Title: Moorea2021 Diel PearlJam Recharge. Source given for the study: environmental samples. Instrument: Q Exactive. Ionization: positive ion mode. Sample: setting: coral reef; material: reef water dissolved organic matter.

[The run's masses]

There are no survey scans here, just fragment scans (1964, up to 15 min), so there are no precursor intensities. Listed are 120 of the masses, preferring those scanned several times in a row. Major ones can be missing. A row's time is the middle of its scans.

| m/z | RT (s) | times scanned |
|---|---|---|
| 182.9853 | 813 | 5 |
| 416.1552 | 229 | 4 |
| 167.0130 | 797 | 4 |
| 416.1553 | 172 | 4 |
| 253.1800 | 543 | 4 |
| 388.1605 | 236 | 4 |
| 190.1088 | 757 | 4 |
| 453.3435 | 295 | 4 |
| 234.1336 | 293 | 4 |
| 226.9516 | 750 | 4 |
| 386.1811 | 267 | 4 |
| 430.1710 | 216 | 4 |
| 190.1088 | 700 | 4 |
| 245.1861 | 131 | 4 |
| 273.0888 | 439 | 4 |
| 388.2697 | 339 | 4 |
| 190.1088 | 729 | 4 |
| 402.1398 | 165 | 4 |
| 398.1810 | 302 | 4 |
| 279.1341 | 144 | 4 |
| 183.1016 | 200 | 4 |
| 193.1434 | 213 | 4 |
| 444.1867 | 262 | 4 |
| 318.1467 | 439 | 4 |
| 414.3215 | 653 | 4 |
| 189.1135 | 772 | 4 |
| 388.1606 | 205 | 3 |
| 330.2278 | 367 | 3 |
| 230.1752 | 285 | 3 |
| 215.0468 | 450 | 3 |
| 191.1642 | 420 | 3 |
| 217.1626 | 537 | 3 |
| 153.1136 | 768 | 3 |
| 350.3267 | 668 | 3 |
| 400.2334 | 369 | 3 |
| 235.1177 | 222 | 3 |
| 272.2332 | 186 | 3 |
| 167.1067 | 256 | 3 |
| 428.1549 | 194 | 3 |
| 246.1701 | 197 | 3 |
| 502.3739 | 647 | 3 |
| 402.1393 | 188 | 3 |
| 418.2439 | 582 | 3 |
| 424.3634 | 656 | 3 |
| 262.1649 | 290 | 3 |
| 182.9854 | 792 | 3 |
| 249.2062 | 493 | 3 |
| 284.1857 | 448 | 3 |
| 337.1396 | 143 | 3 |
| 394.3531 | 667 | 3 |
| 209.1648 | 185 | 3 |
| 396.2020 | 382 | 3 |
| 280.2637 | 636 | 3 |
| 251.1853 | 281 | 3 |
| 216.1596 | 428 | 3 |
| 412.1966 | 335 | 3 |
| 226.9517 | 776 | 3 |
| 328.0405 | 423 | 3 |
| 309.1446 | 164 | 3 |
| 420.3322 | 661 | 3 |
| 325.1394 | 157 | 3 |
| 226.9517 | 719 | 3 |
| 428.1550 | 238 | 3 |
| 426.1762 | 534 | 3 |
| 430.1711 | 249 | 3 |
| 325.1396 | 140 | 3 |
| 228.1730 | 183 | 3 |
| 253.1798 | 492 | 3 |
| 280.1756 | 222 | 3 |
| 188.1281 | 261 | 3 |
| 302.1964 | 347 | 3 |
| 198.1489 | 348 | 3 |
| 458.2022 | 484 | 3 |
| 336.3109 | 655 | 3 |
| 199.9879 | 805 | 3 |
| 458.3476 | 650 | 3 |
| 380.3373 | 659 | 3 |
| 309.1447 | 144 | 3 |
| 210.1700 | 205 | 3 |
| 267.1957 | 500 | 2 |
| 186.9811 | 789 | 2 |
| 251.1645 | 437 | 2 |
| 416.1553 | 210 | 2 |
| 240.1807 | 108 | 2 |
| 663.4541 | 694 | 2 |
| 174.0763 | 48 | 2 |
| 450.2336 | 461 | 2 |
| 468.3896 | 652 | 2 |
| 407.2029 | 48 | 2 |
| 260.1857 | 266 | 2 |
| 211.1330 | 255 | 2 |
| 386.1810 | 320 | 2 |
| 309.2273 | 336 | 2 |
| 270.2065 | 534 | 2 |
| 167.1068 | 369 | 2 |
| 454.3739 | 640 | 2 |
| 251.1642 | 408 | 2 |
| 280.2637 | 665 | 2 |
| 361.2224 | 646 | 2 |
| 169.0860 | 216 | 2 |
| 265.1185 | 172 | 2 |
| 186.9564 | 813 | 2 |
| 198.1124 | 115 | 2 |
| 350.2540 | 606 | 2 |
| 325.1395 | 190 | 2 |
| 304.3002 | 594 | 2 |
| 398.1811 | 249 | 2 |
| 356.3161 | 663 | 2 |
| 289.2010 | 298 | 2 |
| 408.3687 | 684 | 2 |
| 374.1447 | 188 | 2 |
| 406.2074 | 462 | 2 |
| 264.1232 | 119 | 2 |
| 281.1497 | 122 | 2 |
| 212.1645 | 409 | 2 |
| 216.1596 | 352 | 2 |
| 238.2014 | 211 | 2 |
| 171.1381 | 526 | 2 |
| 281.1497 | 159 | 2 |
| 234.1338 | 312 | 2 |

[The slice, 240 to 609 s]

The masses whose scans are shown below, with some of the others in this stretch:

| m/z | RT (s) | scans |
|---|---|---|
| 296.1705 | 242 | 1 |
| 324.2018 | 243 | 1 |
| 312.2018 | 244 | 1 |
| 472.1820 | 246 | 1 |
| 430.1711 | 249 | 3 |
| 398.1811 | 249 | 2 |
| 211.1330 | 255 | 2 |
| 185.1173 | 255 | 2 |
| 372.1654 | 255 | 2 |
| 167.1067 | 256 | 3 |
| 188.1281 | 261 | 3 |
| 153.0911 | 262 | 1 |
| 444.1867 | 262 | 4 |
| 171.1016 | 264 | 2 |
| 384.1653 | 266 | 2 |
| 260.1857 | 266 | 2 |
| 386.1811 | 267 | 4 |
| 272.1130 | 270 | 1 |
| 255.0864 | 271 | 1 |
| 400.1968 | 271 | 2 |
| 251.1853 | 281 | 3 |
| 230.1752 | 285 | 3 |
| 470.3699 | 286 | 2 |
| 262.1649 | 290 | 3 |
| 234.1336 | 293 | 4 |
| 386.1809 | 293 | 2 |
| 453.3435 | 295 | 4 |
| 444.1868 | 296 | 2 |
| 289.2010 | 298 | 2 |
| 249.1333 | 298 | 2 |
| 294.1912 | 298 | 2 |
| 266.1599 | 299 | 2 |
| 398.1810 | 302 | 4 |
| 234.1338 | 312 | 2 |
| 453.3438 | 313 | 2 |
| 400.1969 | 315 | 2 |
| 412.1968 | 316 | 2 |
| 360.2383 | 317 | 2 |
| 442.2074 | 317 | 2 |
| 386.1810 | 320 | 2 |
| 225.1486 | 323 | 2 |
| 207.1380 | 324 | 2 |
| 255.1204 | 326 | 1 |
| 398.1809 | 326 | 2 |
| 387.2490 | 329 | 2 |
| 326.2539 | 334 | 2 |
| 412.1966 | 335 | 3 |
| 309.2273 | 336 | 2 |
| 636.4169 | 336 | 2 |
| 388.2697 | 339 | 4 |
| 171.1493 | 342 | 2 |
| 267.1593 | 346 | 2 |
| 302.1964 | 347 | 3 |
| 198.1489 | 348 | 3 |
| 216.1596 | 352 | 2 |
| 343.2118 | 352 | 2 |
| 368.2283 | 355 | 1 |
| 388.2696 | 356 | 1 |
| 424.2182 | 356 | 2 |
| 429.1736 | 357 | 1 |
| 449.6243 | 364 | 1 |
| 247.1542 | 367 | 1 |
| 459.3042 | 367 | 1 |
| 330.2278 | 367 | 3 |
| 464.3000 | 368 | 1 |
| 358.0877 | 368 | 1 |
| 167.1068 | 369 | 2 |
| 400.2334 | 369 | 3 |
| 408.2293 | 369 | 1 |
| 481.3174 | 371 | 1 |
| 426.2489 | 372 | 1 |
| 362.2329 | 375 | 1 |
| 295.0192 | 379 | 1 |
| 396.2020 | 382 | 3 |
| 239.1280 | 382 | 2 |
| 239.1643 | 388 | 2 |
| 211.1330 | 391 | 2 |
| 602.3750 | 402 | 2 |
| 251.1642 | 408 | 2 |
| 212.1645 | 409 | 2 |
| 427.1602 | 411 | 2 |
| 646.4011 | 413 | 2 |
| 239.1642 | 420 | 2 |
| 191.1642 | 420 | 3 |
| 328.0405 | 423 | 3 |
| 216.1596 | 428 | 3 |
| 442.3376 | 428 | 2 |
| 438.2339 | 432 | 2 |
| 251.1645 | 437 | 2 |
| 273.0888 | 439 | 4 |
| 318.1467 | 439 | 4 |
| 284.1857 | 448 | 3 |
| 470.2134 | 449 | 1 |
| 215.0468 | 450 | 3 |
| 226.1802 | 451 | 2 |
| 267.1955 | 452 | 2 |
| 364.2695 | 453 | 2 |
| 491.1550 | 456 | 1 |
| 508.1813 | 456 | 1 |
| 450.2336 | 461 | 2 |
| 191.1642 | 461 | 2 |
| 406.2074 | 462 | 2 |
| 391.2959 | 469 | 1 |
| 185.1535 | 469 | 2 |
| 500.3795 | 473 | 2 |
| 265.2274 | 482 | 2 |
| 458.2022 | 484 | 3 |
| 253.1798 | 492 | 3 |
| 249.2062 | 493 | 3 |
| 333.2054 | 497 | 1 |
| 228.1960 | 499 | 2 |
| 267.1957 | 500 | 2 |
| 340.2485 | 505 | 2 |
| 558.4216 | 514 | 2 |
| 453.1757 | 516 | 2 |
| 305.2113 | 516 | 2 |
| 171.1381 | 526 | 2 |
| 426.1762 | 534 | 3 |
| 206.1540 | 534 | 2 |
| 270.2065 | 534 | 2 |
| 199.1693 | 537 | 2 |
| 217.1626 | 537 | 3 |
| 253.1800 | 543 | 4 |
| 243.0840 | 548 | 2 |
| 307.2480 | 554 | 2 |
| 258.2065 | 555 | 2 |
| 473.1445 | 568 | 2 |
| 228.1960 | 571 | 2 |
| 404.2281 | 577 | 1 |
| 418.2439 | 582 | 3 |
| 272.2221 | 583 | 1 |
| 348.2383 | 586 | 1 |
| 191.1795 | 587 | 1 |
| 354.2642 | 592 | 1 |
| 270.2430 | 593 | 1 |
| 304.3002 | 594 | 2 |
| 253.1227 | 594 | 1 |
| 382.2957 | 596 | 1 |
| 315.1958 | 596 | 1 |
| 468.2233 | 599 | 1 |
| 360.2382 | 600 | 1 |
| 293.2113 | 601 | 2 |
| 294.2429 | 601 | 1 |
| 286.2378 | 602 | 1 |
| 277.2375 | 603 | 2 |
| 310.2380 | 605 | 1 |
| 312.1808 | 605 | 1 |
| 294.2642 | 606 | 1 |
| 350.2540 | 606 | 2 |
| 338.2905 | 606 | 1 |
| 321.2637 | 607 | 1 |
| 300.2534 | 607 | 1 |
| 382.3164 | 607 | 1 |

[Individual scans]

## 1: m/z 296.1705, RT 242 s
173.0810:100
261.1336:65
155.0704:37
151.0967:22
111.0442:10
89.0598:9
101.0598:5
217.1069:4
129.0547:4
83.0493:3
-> Ion formula C12H26NO7+; adduct and structure open.
Peak assignments: 261.1336 = C12H21O6+ (H2O + NH3 lost); 217.1069 = C10H17O5+; 155.0704 = C8H11O3+; 151.0967 = C6H15O4+; 111.0442 = C6H7O2+; 101.0598 = C5H9O2+; 89.0598 = C4H9O2+

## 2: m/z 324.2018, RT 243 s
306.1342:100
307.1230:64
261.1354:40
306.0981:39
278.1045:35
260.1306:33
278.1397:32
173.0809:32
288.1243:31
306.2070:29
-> Ion formula C14H30NO7+; adduct and structure open. This scan alone may not settle the call.

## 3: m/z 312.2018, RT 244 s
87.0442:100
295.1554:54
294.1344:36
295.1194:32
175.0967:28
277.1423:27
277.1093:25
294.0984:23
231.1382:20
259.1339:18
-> Ion C13H30NO7+, likely [M+NH4]+ of C13H26O7; structure open. Much of the strong signal is not assigned to this ion.

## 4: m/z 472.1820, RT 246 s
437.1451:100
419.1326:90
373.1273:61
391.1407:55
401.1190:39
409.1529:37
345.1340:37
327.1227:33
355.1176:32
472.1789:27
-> Ion C21H30NO11+, likely [M+NH4]+ of C21H26O11; structure open.
Peak assignments: 472.1789 = C21H30NO11+ (precursor); 437.1451 = C21H25O10+ (H2O + NH3 lost); 373.1273 = C20H21O7+; 355.1176 = C20H19O6+; 345.1340 = C19H21O6+; 327.1227 = C19H19O5+

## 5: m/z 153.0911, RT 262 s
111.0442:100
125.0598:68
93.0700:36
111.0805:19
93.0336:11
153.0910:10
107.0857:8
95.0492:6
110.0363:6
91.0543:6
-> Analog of 2-Methyl-5-(prop-1-en-2-yl)cyclohex-3-enone (C=C(C)C1C=CC(C)C(=O)C1); mass difference +1.9793, +O -CH2. Ion C9H13O2+, neutral C9H12O2. The formula is firmer than the structure.
Peak assignments: 153.0910 = C9H13O2+ (precursor); 125.0598 = C7H9O2+ (C2H4 lost); 111.0805 = C7H11O+ (C2H2O lost); 111.0442 = C6H7O2+ (C3H6 lost); 107.0857 = C8H11+ (CH2O2 lost); 95.0492 = C6H7O+ (C3H6O lost); 93.0700 = C7H9+ (C2H4O2 lost); 93.0336 = C6H5O+ (C3H8O lost); 91.0543 = C7H7+ (C2H6O2 lost)

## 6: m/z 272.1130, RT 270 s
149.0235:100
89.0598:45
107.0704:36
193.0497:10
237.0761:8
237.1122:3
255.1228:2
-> Ion formula C12H18NO6+; adduct and structure open. Class: Benzene and substituted derivatives.
Peak assignments: 237.0761 = C12H13O5+ (H2O + NH3 lost); 193.0497 = C10H9O4+; 149.0235 = C8H5O3+; 107.0704 = C4H11O3+; 89.0598 = C4H9O2+

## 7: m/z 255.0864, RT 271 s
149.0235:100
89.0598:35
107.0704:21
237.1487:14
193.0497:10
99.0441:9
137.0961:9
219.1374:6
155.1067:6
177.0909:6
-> [M+H]+ of C12H14O6; best candidate, uncertain: 2-[2-(2-hydroxyethoxy)ethoxycarbonyl]benzoic acid, O=C(O)c1ccccc1C(=O)OCCOCCO. Class: Benzene and substituted derivatives.
Chance of each structure for C12H14O6 [M+H]+: 2-[2-(2-hydroxyethoxy)ethoxycarbonyl]benzoic acid, O=C(O)c1ccccc1C(=O)OCCOCCO, p=0.54; bis(2-hydroxyethyl) benzene-1,2-dicarboxylate, O=C(OCCO)c1ccccc1C(=O)OCCO, p=0.05; not listed, p=0.41
Peak assignments: 193.0497 = C10H9O4+ (C2H6O2 lost); 177.0909 = C11H13O2+ (CH2O4 lost); 155.1067 = C9H15O2+ (C3O4 lost); 149.0235 = C8H5O3+; 137.0961 = C9H13O+; 107.0704 = C4H11O3+; 99.0441 = C5H7O2+; 89.0598 = C4H9O2+

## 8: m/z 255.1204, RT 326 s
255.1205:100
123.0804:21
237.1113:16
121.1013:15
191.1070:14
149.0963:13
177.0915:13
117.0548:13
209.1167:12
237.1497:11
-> Ion C11H20NaO5+, likely [M+Na]+ of C11H20O5; structure open. This ion alone may not settle the call.
Peak assignments: 255.1205 = C11H20NaO5+ (precursor); 177.0915 = C11H13O2+; 149.0963 = C10H13O+; 123.0804 = C8H11O+; 121.1013 = C9H13+; 117.0548 = C5H9O3+

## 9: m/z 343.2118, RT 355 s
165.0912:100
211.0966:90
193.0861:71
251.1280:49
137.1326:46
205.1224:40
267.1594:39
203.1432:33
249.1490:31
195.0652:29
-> Ion C18H31O6+, likely [M+H]+ of C18H30O6; structure open.
Peak assignments: 267.1594 = C15H23O4+ (C3H8O2 lost); 249.1490 = C15H21O3+; 211.0966 = C11H15O4+; 165.0912 = C10H13O2+; 137.1326 = C10H17+

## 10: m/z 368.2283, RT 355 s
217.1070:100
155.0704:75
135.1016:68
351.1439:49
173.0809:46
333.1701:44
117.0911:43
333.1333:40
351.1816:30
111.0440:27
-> Ion formula C16H34NO8+; adduct and structure open. This ion alone may not settle the call. Much of the strong signal is not assigned to this ion.

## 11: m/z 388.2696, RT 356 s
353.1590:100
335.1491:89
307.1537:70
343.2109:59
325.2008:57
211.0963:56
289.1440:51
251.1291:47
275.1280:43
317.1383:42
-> Ion formula probably C20H38NO6+. This scan alone may not settle the call.

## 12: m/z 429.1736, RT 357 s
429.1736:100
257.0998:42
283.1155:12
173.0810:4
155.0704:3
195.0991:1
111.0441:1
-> Tentatively O=C(O)CCCCC(=O)OCCOCCOCCOC(=O)CCCCC(=O)O or a related isomer (C18H30O10, [M+Na]+). Class: Carboxylic acids and derivatives.
Chance of each structure for C18H30O10 [M+Na]+: O=C(O)CCCCC(=O)OCCOCCOCCOC(=O)CCCCC(=O)O, p=0.38; not listed, p=0.62
Peak assignments: 429.1736 = C18H30NaO10+ (precursor); 283.1155 = C12H20NaO6+; 257.0998 = C10H18NaO6+; 173.0810 = C8H13O4+; 155.0704 = C8H11O3+

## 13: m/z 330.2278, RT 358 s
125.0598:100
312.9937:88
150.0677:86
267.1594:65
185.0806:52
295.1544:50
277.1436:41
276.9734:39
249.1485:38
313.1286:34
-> Fragments with one fitting formula: 125.0598 C7H9O2+.

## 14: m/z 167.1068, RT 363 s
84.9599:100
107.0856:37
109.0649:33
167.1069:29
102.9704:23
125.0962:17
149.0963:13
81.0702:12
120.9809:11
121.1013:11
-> Ion C10H15O2+, likely [M+H]+ of C10H14O2; structure open.

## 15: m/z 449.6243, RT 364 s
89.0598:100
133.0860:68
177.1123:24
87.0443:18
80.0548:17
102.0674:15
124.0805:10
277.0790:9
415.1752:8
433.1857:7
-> Fragments with one fitting formula: 133.0860 C6H13O3+, 89.0598 C4H9O2+, 87.0443 C4H7O2+.

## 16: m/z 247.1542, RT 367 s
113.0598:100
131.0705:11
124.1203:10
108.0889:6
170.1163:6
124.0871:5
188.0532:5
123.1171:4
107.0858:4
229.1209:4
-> Ion C12H23O5+, likely [M+H]+ of C12H22O5; structure open.
Peak assignments: 131.0705 = C6H11O3+; 123.1171 = C9H15+; 113.0598 = C6H9O2+; 107.0858 = C8H11+

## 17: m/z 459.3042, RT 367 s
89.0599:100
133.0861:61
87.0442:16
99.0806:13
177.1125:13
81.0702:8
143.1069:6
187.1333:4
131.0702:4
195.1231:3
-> Fragments with one fitting formula: 143.1069 C8H15O2+, 133.0861 C6H13O3+, 99.0806 C6H11O+, 89.0599 C4H9O2+, 87.0442 C4H7O2+, 81.0702 C6H9+.

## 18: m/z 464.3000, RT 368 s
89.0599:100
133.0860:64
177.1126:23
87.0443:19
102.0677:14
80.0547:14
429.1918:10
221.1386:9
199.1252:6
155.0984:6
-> Ranked ion formulas (unconfirmed): C26H42NO6+, score 0.12. Fragments with one fitting formula: 133.0860 C6H13O3+, 89.0599 C4H9O2+, 87.0443 C4H7O2+.

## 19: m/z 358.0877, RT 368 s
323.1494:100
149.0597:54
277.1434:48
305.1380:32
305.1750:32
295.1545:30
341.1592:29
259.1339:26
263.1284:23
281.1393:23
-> Unassigned.

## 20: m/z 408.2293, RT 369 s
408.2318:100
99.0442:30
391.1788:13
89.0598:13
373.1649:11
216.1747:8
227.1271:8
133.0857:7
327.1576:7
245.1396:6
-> Fragments with one fitting formula: 133.0857 C6H13O3+, 99.0442 C5H7O2+, 89.0598 C4H9O2+.

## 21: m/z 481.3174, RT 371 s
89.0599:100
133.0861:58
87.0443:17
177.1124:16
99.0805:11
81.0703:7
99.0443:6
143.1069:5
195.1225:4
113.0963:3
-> Ranked ion formulas (unconfirmed): C27H45O7+, score 0.39. Fragments with one fitting formula: 143.1069 C8H15O2+, 133.0861 C6H13O3+, 99.0805 C6H11O+, 99.0443 C5H7O2+, 89.0599 C4H9O2+, 87.0443 C4H7O2+, 81.0703 C6H9+.

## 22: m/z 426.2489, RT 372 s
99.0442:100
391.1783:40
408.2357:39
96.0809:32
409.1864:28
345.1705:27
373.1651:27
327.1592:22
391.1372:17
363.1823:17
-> Ion formula probably C22H36NO7+. This scan alone may not settle the call.
Peak assignments: 345.1705 = C20H25O5+; 327.1592 = C20H23O4+; 99.0442 = C5H7O2+; 96.0809 = C6H10N+

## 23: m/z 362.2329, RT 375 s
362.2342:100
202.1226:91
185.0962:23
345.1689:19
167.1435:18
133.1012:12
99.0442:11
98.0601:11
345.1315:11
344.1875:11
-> Ion formula C21H32NO4+; adduct and structure open. This scan alone may not settle the call.
Chance of each structure for C21H31NO4 [M+H]+: CC12CCC3C(CC(=O)C4CC(OC(=O)CN)CCC43C)C1CCC2=O, p=0.11; not listed, p=0.89
Peak assignments: 362.2342 = C21H32NO4+ (precursor); 202.1226 = C13H16NO+; 185.0962 = C13H13O+; 167.1435 = C11H19O+; 133.1012 = C10H13+; 99.0442 = C5H7O2+; 98.0601 = C5H8NO+

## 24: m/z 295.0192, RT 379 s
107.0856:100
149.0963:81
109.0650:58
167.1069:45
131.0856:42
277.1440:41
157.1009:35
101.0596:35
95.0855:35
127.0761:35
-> Unassigned.

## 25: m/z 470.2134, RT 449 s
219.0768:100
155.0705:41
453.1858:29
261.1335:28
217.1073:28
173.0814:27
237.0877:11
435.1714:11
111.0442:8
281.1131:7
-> Ion formula C21H32N3O9+; adduct and structure open.
Peak assignments: 453.1858 = C21H29N2O9+ (NH3 lost); 281.1131 = C13H17N2O5+; 261.1335 = C12H21O6+; 237.0877 = C11H13N2O4+; 219.0768 = C11H11N2O3+; 217.1073 = C10H17O5+; 173.0814 = C8H13O4+; 155.0705 = C8H11O3+; 111.0442 = C6H7O2+

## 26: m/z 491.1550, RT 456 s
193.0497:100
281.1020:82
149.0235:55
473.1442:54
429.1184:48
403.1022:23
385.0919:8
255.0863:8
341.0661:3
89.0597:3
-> Ion formula C24H27O11+; adduct and structure open. Class: Carboxylic acids and derivatives.
Peak assignments: 473.1442 = C24H25O10+ (H2O lost); 429.1184 = C22H21O9+ (C2H6O2 lost); 403.1022 = C20H19O9+ (C4H8O2 lost); 385.0919 = C20H17O8+; 281.1020 = C14H17O6+; 255.0863 = C12H15O6+; 193.0497 = C10H9O4+; 149.0235 = C8H5O3+

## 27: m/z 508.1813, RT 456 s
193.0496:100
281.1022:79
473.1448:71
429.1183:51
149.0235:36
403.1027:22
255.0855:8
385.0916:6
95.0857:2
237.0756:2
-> Tentatively O=C(OCCO)c1ccc(C(=O)OCCOC(=O)c2ccc(C(=O)OCCOCCO)cc2)cc1 or a related isomer (C24H26O11, [M+NH4]+).
Chance of each structure for C24H26O11 [M+NH4]+: O=C(OCCO)c1ccc(C(=O)OCCOC(=O)c2ccc(C(=O)OCCOCCO)cc2)cc1, p=0.14; not listed, p=0.86
Peak assignments: 473.1448 = C24H25O10+ (H2O + NH3 lost); 429.1183 = C22H21O9+; 403.1027 = C20H19O9+; 281.1022 = C14H17O6+; 193.0496 = C10H9O4+; 149.0235 = C8H5O3+

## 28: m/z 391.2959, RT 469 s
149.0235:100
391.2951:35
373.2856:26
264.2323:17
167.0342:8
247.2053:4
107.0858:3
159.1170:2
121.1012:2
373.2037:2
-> Ion formula C23H39N2O3+; adduct and structure open.
Peak assignments: 391.2951 = C23H39N2O3+ (precursor); 373.2856 = C23H37N2O2+ (H2O lost); 264.2323 = C17H30NO+; 247.2053 = C17H27O+; 149.0235 = C8H5O3+

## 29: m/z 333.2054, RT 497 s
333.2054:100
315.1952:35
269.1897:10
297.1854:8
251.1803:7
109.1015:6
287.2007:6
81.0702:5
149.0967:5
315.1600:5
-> Ion formula probably C20H29O4+.
Peak assignments: 333.2054 = C20H29O4+ (precursor); 315.1952 = C20H27O3+ (H2O lost); 297.1854 = C20H25O2+ (2 H2O lost); 287.2007 = C19H27O2+ (CH2O2 lost); 269.1897 = C19H25O+ (CH2O2 + H2O lost); 251.1803 = C19H23+; 149.0967 = C10H13O+; 109.1015 = C8H13+; 81.0702 = C6H9+

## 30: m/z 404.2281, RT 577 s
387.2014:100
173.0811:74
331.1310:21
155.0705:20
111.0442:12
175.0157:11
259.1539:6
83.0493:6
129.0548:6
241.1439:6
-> Ion C19H34NO8+, likely [M+NH4]+ of C19H30O8; structure open. Class: Carboxylic acids and derivatives.
Chance of each structure for C19H30O8 [M+NH4]+: CC1(C)COC(=O)CCCCC(=O)OCCOC(=O)CCCCC(=O)OC1, p=0.43; not listed, p=0.57
Peak assignments: 387.2014 = C19H31O8+ (NH3 lost); 259.1539 = C13H23O5+; 241.1439 = C13H21O4+; 173.0811 = C8H13O4+; 155.0705 = C8H11O3+; 129.0548 = C6H9O3+; 111.0442 = C6H7O2+; 83.0493 = C5H7O+

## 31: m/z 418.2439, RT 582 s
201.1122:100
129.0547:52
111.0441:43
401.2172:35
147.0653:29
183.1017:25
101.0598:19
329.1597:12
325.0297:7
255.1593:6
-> Ion formula C20H36NO8+; adduct and structure open.
Peak assignments: 401.2172 = C20H33O8+ (NH3 lost); 329.1597 = C16H25O7+ (C4H11NO lost); 255.1593 = C14H23O4+; 201.1122 = C10H17O4+; 183.1017 = C10H15O3+; 147.0653 = C6H11O4+; 129.0547 = C6H9O3+; 111.0441 = C6H7O2+; 101.0598 = C5H9O2+

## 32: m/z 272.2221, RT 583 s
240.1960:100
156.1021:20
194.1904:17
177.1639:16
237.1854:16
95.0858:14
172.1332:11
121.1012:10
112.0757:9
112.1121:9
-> Ion formula C15H30NO3+; adduct and structure open.
Peak assignments: 240.1960 = C14H26NO2+ (CH4O lost); 237.1854 = C15H25O2+ (H2O + NH3 lost); 194.1904 = C13H24N+ (C2H6O3 lost); 177.1639 = C13H21+; 172.1332 = C9H18NO2+; 156.1021 = C8H14NO2+; 121.1012 = C9H13+; 112.1121 = C7H14N+; 112.0757 = C6H10NO+; 95.0858 = C7H11+

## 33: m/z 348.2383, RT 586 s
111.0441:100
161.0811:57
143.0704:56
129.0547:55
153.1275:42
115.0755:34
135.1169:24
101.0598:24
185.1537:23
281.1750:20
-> Ion C17H34NO6+, likely [M+NH4]+ of C17H30O6; structure open. Class: Fatty Acyls.
Peak assignments: 281.1750 = C16H25O4+; 185.1537 = C11H21O2+; 161.0811 = C7H13O4+; 153.1275 = C10H17O+; 143.0704 = C7H11O3+; 135.1169 = C10H15+; 129.0547 = C6H9O3+; 115.0755 = C6H11O2+; 111.0441 = C6H7O2+; 101.0598 = C5H9O2+

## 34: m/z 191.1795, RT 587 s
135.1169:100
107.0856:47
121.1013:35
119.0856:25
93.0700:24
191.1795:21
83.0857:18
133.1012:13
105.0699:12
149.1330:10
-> Ion formula C14H23+; adduct and structure open. Possibly formed in the source.
Peak assignments: 191.1795 = C14H23+ (precursor); 149.1330 = C11H17+ (C3H6 lost); 135.1169 = C10H15+ (C4H8 lost); 133.1012 = C10H13+ (C4H10 lost); 121.1013 = C9H13+ (C5H10 lost); 119.0856 = C9H11+ (C5H12 lost); 107.0856 = C8H11+ (C6H12 lost); 105.0699 = C8H9+ (C6H14 lost); 93.0700 = C7H9+ (C7H14 lost); 83.0857 = C6H11+

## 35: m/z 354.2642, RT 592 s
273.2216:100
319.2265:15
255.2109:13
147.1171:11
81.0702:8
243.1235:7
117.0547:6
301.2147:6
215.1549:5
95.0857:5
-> Ion C20H36NO4+, likely [M+NH4]+ of C20H32O4; structure open. Class: Prenol lipids.
Peak assignments: 319.2265 = C20H31O3+ (H2O + NH3 lost); 273.2216 = C19H29O+; 255.2109 = C19H27+; 147.1171 = C11H15+; 117.0547 = C5H9O3+; 95.0857 = C7H11+; 81.0702 = C6H9+

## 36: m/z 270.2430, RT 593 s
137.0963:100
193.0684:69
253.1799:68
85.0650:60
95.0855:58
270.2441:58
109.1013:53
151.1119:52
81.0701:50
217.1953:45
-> Ion formula C16H32NO2+; adduct and structure open.
Peak assignments: 270.2441 = C16H32NO2+ (precursor); 217.1953 = C16H25+ (2 H2O + NH3 lost); 137.0963 = C9H13O+; 109.1013 = C8H13+; 95.0855 = C7H11+; 85.0650 = C5H9O+; 81.0701 = C6H9+

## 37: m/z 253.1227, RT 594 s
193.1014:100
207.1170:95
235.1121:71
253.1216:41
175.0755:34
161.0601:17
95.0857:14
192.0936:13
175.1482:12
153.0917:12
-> Ion formula C17H17O2+; adduct and structure open.
Peak assignments: 253.1216 = C17H17O2+ (precursor); 235.1121 = C17H15O+ (H2O lost); 207.1170 = C16H15+ (CH2O2 lost); 193.1014 = C15H13+ (C2H4O2 lost); 192.0936 = C15H12+•; 175.0755 = C11H11O2+ (C6H6 lost); 161.0601 = C10H9O2+ (C7H8 lost); 153.0917 = C9H13O2+; 95.0857 = C7H11+

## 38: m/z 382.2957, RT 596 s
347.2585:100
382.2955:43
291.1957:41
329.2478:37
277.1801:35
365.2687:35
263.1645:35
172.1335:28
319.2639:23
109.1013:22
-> Ion formula C22H40NO4+; adduct and structure open.
Peak assignments: 382.2955 = C22H40NO4+ (precursor); 365.2687 = C22H37O4+ (NH3 lost); 347.2585 = C22H35O3+ (H2O + NH3 lost); 329.2478 = C22H33O2+ (2 H2O + NH3 lost); 319.2639 = C21H35O2+ (CH5NO2 lost); 172.1335 = C9H18NO2+; 109.1013 = C8H13+

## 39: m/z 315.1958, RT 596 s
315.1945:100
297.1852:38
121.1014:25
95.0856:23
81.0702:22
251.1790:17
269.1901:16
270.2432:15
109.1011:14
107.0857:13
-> Ion formula C20H27O3+; adduct and structure open.
Peak assignments: 315.1945 = C20H27O3+ (precursor); 297.1852 = C20H25O2+ (H2O lost); 269.1901 = C19H25O+ (CH2O2 lost); 251.1790 = C19H23+ (CH2O2 + H2O lost); 121.1014 = C9H13+; 109.1011 = C8H13+; 107.0857 = C8H11+; 95.0856 = C7H11+; 81.0702 = C6H9+

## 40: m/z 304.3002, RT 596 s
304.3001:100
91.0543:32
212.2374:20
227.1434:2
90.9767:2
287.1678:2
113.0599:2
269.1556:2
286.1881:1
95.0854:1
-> [M]+ of C21H38N: Benzododecinium, CCCCCCCCCCCC[N+](C)(C)Cc1ccccc1, or an isomer much like it. Class: Benzene and substituted derivatives.
Peak assignments: 304.3001 = C21H38N+ (precursor); 212.2374 = C14H30N+ (C7H8 lost); 91.0543 = C7H7+

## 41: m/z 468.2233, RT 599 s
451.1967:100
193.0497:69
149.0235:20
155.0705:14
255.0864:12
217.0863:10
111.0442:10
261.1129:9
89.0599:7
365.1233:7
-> Ion C23H34NO9+, likely [M+NH4]+ of C23H30O9; structure open. Class: Carboxylic acids and derivatives.
Peak assignments: 451.1967 = C23H31O9+ (NH3 lost); 365.1233 = C18H21O8+; 261.1129 = C15H17O4+; 255.0864 = C12H15O6+; 217.0863 = C13H13O3+; 193.0497 = C10H9O4+; 155.0705 = C8H11O3+; 149.0235 = C8H5O3+; 111.0442 = C6H7O2+; 89.0599 = C4H9O2+

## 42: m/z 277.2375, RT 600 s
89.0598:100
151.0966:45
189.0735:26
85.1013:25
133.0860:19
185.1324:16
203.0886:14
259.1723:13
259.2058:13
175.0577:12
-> Ion C15H33O4+, likely [M+H]+ of C15H32O4; structure open.
Chance of each structure for C15H32O4 [M+H]+: 2-[2-(2-nonoxyethoxy)ethoxy]ethanol, CCCCCCCCCOCCOCCOCCO, p=0.17; not listed, p=0.83
Peak assignments: 151.0966 = C6H15O4+; 85.1013 = C6H13+

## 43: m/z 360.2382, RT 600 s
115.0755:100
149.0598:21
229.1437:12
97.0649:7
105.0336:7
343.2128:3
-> Ion formula probably C18H34NO6+.
Peak assignments: 229.1437 = C12H21O4+; 149.0598 = C9H9O2+; 115.0755 = C6H11O2+; 105.0336 = C7H5O+; 97.0649 = C6H9O+

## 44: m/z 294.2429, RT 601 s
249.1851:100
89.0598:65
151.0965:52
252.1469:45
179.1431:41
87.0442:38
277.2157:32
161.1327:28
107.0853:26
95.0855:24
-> Ion formula C18H32NO2+; adduct and structure open.
Peak assignments: 277.2157 = C18H29O2+ (NH3 lost); 249.1851 = C16H25O2+ (C2H7N lost); 179.1431 = C12H19O+; 161.1327 = C12H17+; 107.0853 = C8H11+; 95.0855 = C7H11+; 87.0442 = C4H7O2+

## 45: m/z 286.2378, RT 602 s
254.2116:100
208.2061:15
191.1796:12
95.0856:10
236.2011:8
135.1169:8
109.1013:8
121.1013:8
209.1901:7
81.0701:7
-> Ion formula C16H32NO3+; adduct and structure open.
Peak assignments: 254.2116 = C15H28NO2+ (CH4O lost); 236.2011 = C15H26NO+; 209.1901 = C14H25O+ (C2H7NO2 lost); 208.2061 = C14H26N+ (C2H6O3 lost); 191.1796 = C14H23+; 135.1169 = C10H15+; 121.1013 = C9H13+; 109.1013 = C8H13+; 95.0856 = C7H11+; 81.0701 = C6H9+

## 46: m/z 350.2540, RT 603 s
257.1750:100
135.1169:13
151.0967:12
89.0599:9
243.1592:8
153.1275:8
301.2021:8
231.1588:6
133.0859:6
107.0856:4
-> Ion C17H36NO6+, likely [M+NH4]+ of C17H32O6; structure open.
Peak assignments: 301.2021 = C16H29O5+; 257.1750 = C14H25O4+; 231.1588 = C12H23O4+; 153.1275 = C10H17O+; 151.0967 = C6H15O4+; 135.1169 = C10H15+; 133.0859 = C6H13O3+; 107.0856 = C8H11+; 89.0599 = C4H9O2+

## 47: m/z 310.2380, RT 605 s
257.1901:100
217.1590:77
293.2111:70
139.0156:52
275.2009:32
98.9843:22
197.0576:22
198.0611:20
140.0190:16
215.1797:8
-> Ion C18H32NO3+, likely [M+NH4]+ of C18H28O3; structure open.
Peak assignments: 293.2111 = C18H29O3+ (NH3 lost); 275.2009 = C18H27O2+ (H2O + NH3 lost); 257.1901 = C18H25O+ (2 H2O + NH3 lost); 217.1590 = C15H21O+; 215.1797 = C16H23+

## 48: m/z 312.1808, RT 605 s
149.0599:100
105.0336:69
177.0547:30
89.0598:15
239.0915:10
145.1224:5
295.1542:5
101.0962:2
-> Ion formula C16H26NO5+; adduct and structure open. Class: Benzene and substituted derivatives.
Peak assignments: 295.1542 = C16H23O5+ (NH3 lost); 239.0915 = C12H15O5+ (C4H11N lost); 149.0599 = C9H9O2+; 145.1224 = C8H17O2+; 105.0336 = C7H5O+; 89.0598 = C4H9O2+

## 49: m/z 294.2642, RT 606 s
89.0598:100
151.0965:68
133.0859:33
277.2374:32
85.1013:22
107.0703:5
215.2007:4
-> Appears at about the same time as scan 42, and together they fit one molecule, C15H32O4, as [M+H]+ there and [M+NH4]+ here. So this ion is probably C15H36NO4+.
Chance of each structure for C15H32O4 [M+NH4]+: 2-[2-(2-nonoxyethoxy)ethoxy]ethanol, CCCCCCCCCOCCOCCOCCO, p=0.45; 2-[2-[2-(7-methyloctoxy)ethoxy]ethoxy]ethanol, CC(C)CCCCCCOCCOCCOCCO, p=0.04; not listed, p=0.51
Peak assignments: 277.2374 = C15H33O4+ (NH3 lost); 151.0965 = C6H15O4+; 107.0703 = C4H11O3+; 85.1013 = C6H13+

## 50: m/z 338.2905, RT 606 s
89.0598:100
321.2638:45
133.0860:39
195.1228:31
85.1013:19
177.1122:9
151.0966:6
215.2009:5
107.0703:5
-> Ion C17H40NO5+, likely [M+NH4]+ of C17H36O5; structure open. Class: Organooxygen compounds.
Chance of each structure for C17H36O5 [M+NH4]+: 2-[2-[2-(2-nonoxyethoxy)ethoxy]ethoxy]ethanol, CCCCCCCCCOCCOCCOCCOCCO, p=0.34; 2-[2-[2-[2-(7-methyloctoxy)ethoxy]ethoxy]ethoxy]ethanol, CC(C)CCCCCCOCCOCCOCCOCCO, p=0.06; not listed, p=0.60
Peak assignments: 321.2638 = C17H37O5+ (NH3 lost); 195.1228 = C8H19O5+; 151.0966 = C6H15O4+; 107.0703 = C4H11O3+; 85.1013 = C6H13+

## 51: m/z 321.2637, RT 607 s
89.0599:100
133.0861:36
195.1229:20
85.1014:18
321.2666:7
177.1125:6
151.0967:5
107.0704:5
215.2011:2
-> Appears at about the same time as scan 50, and the two masses fit one molecule, C17H36O5, as [M+NH4]+ there and [M+H]+ here. That would make the ion C17H37O5+.
Peak assignments: 321.2666 = C17H37O5+ (precursor); 195.1229 = C8H19O5+; 151.0967 = C6H15O4+; 107.0704 = C4H11O3+; 85.1014 = C6H13+

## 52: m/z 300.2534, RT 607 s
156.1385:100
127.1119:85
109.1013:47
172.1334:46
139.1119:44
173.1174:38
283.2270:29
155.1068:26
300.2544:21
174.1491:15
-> Ion formula C17H34NO3+; adduct and structure open.
Peak assignments: 300.2544 = C17H34NO3+ (precursor); 283.2270 = C17H31O3+ (NH3 lost); 174.1491 = C9H20NO2+; 173.1174 = C9H17O3+; 172.1334 = C9H18NO2+; 156.1385 = C9H18NO+; 155.1068 = C9H15O2+; 139.1119 = C9H15O+; 127.1119 = C8H15O+; 109.1013 = C8H13+

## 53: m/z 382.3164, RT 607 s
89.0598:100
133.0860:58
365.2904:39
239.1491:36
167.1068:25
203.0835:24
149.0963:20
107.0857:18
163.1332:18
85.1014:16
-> Ion C19H44NO6+, likely [M+NH4]+ of C19H40O6; structure open. Class: Organooxygen compounds.
Chance of each structure for C19H40O6 [M+NH4]+: 3,6,9,12,15-Pentaoxatetracosan-1-ol, CCCCCCCCCOCCOCCOCCOCCOCCO, p=0.18; not listed, p=0.82
Peak assignments: 365.2904 = C19H41O6+ (NH3 lost); 239.1491 = C10H23O6+; 167.1068 = C10H15O2+; 163.1332 = C8H19O3+; 149.0963 = C10H13O+; 133.0860 = C6H13O3+; 107.0857 = C8H11+; 89.0598 = C4H9O2+; 85.1014 = C6H13+

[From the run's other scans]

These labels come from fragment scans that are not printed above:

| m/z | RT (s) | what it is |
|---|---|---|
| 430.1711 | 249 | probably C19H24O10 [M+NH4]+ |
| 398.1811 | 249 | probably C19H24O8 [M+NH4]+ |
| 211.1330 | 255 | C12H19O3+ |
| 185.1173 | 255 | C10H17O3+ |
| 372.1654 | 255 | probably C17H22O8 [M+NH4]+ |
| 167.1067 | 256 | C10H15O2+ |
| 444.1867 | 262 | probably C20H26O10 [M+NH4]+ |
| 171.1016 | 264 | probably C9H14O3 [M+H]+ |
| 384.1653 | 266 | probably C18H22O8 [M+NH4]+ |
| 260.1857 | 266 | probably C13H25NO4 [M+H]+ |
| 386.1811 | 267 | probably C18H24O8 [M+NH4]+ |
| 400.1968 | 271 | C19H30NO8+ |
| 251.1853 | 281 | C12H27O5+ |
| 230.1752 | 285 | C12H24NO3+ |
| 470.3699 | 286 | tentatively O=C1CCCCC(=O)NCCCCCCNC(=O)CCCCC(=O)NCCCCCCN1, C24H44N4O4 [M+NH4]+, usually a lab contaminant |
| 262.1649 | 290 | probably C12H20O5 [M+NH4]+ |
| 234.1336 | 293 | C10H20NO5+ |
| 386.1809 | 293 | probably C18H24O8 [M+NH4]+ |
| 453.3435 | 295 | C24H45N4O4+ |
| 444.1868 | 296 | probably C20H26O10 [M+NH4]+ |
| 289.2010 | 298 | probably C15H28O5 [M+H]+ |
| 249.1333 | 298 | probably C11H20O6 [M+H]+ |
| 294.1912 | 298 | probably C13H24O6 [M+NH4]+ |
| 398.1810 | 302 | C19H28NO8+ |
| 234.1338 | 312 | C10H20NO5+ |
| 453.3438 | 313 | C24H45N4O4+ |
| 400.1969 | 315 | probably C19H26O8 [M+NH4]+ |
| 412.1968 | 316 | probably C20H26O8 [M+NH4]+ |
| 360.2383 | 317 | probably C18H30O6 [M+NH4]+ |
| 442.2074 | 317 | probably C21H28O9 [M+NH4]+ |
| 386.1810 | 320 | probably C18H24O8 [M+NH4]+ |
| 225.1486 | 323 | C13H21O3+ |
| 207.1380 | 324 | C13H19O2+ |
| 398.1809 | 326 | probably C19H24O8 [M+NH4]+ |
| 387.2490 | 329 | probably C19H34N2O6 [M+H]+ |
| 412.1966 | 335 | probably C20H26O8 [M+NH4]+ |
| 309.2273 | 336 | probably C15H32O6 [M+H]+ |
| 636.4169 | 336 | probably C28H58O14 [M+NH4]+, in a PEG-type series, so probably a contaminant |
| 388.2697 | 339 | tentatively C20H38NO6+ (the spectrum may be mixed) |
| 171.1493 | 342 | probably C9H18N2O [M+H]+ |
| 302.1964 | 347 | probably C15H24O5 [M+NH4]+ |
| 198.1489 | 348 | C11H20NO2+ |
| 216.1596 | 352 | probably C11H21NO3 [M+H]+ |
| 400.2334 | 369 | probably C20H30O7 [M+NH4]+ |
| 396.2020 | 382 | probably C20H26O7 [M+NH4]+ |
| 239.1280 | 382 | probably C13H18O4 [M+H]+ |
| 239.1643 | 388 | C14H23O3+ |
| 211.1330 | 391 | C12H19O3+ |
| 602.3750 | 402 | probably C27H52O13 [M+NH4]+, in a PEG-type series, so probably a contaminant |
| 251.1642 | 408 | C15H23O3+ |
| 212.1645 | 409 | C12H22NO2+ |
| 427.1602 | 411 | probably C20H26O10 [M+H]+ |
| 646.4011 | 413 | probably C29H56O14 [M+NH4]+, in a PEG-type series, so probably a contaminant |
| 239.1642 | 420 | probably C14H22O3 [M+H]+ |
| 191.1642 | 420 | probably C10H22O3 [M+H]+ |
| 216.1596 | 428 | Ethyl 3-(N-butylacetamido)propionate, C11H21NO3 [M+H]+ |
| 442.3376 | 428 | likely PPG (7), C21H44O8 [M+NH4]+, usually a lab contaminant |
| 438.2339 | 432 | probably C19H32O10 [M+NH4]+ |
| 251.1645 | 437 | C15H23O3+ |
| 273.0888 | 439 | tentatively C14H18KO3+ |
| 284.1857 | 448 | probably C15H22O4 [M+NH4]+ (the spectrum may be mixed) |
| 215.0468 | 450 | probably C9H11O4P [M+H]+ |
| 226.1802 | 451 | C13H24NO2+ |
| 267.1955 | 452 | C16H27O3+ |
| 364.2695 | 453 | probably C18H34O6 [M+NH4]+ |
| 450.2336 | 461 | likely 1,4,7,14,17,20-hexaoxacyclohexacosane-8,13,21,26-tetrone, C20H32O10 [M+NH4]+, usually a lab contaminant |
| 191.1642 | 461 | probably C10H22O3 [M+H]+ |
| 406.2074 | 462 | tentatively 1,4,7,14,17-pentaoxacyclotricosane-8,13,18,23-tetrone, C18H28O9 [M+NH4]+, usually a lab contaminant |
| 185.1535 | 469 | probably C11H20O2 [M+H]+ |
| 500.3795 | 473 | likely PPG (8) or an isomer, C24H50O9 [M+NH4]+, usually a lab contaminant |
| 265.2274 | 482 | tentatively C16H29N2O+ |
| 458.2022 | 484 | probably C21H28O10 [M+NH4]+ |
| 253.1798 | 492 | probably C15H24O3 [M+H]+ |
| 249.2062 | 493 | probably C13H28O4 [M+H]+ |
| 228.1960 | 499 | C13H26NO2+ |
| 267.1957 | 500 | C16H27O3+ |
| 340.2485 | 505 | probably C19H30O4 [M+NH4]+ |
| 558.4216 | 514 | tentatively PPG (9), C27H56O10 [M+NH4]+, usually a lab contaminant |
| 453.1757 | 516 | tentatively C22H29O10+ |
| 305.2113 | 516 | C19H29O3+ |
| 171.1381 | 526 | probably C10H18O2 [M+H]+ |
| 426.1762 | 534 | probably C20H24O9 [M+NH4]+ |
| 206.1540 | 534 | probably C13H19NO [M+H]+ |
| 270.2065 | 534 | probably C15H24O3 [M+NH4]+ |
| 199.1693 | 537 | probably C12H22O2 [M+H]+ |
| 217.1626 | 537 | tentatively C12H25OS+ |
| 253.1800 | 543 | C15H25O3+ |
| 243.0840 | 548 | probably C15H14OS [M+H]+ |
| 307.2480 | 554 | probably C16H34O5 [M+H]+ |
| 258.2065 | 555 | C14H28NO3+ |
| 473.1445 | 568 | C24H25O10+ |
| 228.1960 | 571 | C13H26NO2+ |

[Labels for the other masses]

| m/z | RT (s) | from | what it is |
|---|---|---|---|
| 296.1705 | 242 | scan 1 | C12H26NO7+ |
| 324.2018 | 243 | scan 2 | probably C14H30NO7+ |
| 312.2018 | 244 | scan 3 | probably C13H26O7 [M+NH4]+ (the spectrum may be mixed) |
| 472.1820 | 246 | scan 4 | probably C21H26O11 [M+NH4]+ |
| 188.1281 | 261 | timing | probably [M+NH4]+ of the molecule that gives 171.1016 (C9H14O3) |
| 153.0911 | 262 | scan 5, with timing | probably [M+H-H2O]+ of the molecule that gives 171.1016 (C9H14O3) |
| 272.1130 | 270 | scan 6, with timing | probably [M+NH4]+ of the molecule that gives 255.0864 (C12H14O6), usually a lab contaminant |
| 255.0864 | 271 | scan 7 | tentatively 2-[2-(2-hydroxyethoxy)ethoxycarbonyl]benzoic acid, C12H14O6 [M+H]+, usually a lab contaminant |
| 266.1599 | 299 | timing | probably [M+NH4]+ of the molecule that gives 249.1333 (C11H20O6) |
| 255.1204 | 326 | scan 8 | probably C11H20O5 [M+Na]+ |
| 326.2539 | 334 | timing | probably [M+NH4]+ of the molecule that gives 309.2273 (C15H32O6) |
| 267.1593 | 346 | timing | probably [M+H-H2O]+ of the molecule that gives 302.1964 (C15H24O5) |
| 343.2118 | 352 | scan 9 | probably C18H30O6 [M+H]+ |
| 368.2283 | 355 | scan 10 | probably C16H34NO8+ (the spectrum may be mixed) |
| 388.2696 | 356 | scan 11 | tentatively C20H38NO6+ |
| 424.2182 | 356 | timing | probably [M+NH4]+ of the molecule that gives 429.1736 (tentatively O=C(O)CCCCC(=O)OCCOCCOCCOC(=O)CCCCC(=O)O or an isomer), usually a lab contaminant |
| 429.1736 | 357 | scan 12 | tentatively O=C(O)CCCCC(=O)OCCOCCOCCOC(=O)CCCCC(=O)O or an isomer, C18H30O10 [M+Na]+, usually a lab contaminant |
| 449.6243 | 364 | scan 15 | unknown |
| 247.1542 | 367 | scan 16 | probably C12H22O5 [M+H]+ |
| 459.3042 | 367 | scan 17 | unknown |
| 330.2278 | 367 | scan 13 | unknown |
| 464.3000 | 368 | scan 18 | unknown |
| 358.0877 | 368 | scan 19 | unknown |
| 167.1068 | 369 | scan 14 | probably C10H14O2 [M+H]+ |
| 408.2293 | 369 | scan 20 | unknown |
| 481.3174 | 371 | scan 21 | unknown |
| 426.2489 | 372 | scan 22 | tentatively C22H36NO7+ |
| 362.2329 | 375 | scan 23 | probably C21H32NO4+ |
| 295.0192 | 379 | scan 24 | unknown |
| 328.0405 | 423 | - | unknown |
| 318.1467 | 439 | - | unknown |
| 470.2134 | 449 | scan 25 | C21H32N3O9+ |
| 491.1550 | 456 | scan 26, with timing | probably [M+H]+ of the molecule that gives 508.1813 (C24H26O11), usually a lab contaminant |
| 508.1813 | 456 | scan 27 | tentatively O=C(OCCO)c1ccc(C(=O)OCCOC(=O)c2ccc(C(=O)OCCOCCO)cc2)cc1 or an isomer, C24H26O11 [M+NH4]+, usually a lab contaminant |
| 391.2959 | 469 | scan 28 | C23H39N2O3+ |
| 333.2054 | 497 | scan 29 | tentatively C20H29O4+ |
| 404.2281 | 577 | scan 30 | probably C19H30O8 [M+NH4]+ |
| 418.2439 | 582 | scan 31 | C20H36NO8+ |
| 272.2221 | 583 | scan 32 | C15H30NO3+ |
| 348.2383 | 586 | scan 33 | probably C17H30O6 [M+NH4]+ |
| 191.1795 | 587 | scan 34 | C14H23+ |
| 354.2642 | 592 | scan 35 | probably C20H32O4 [M+NH4]+ |
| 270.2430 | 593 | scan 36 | C16H32NO2+ |
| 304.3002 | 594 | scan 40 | Benzododecinium or an isomer, C21H38N [M]+, usually a lab contaminant |
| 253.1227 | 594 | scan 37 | C17H17O2+ |
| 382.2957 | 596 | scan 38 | C22H40NO4+ |
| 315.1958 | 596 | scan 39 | C20H27O3+ |
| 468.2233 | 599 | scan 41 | probably C23H30O9 [M+NH4]+ |
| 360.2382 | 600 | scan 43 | tentatively C18H34NO6+ |
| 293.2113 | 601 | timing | probably [M+H]+ of the molecule that gives 310.2380 (C18H28O3) |
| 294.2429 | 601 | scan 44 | C18H32NO2+ |
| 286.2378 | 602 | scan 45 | C16H32NO3+ |
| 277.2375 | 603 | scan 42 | probably C15H32O4 [M+H]+ |
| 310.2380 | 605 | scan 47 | probably C18H28O3 [M+NH4]+ |
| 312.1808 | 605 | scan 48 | C16H26NO5+ |
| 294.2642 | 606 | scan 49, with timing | probably [M+NH4]+ of the molecule that gives 277.2375 (C15H32O4) |
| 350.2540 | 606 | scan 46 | probably C17H32O6 [M+NH4]+ |
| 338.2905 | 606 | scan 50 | probably C17H36O5 [M+NH4]+ |
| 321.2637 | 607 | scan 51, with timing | probably [M+H]+ of the molecule that gives 338.2905 (C17H36O5) |
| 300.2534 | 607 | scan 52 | C17H34NO3+ |
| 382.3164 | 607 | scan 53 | probably C19H40O6 [M+NH4]+ |

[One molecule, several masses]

- At 264 s, 3 masses probably come from one molecule, C9H14O3: 171.1016 [M+H]+, 188.1281 [M+NH4]+ and 153.0911 [M+H-H2O]+.
- At 271 s, 2 masses probably come from one molecule, tentatively 2-[2-(2-hydroxyethoxy)ethoxycarbonyl]benzoic acid (C12H14O6), usually a lab contaminant: 255.0864 [M+H]+ and 272.1130 [M+NH4]+.
- At 298 s, 2 masses probably come from one molecule, C11H20O6: 249.1333 [M+H]+ and 266.1599 [M+NH4]+.
- At 336 s, 2 masses probably come from one molecule, C15H32O6: 309.2273 [M+H]+ and 326.2539 [M+NH4]+.
- At 347 s, 2 masses probably come from one molecule, C15H24O5: 302.1964 [M+NH4]+ and 267.1593 [M+H-H2O]+.
- At 357 s, 2 masses probably come from one molecule, tentatively O=C(O)CCCCC(=O)OCCOCCOCCOC(=O)CCCCC(=O)O or an isomer (C18H30O10), usually a lab contaminant: 429.1736 [M+Na]+ and 424.2182 [M+NH4]+.
- At 456 s, 2 masses probably come from one molecule, tentatively O=C(OCCO)c1ccc(C(=O)OCCOC(=O)c2ccc(C(=O)OCCOCCO)cc2)cc1 or an isomer (C24H26O11), usually a lab contaminant: 508.1813 [M+NH4]+ and 491.1550 [M+H]+.
- At 603 s, 2 masses probably come from one molecule, C15H32O4: 277.2375 [M+H]+ and 294.2642 [M+NH4]+.
- At 605 s, 2 masses probably come from one molecule, C18H28O3: 310.2380 [M+NH4]+ and 293.2113 [M+H]+.
- At 606 s, 2 masses probably come from one molecule, C17H36O5: 338.2905 [M+NH4]+ and 321.2637 [M+H]+.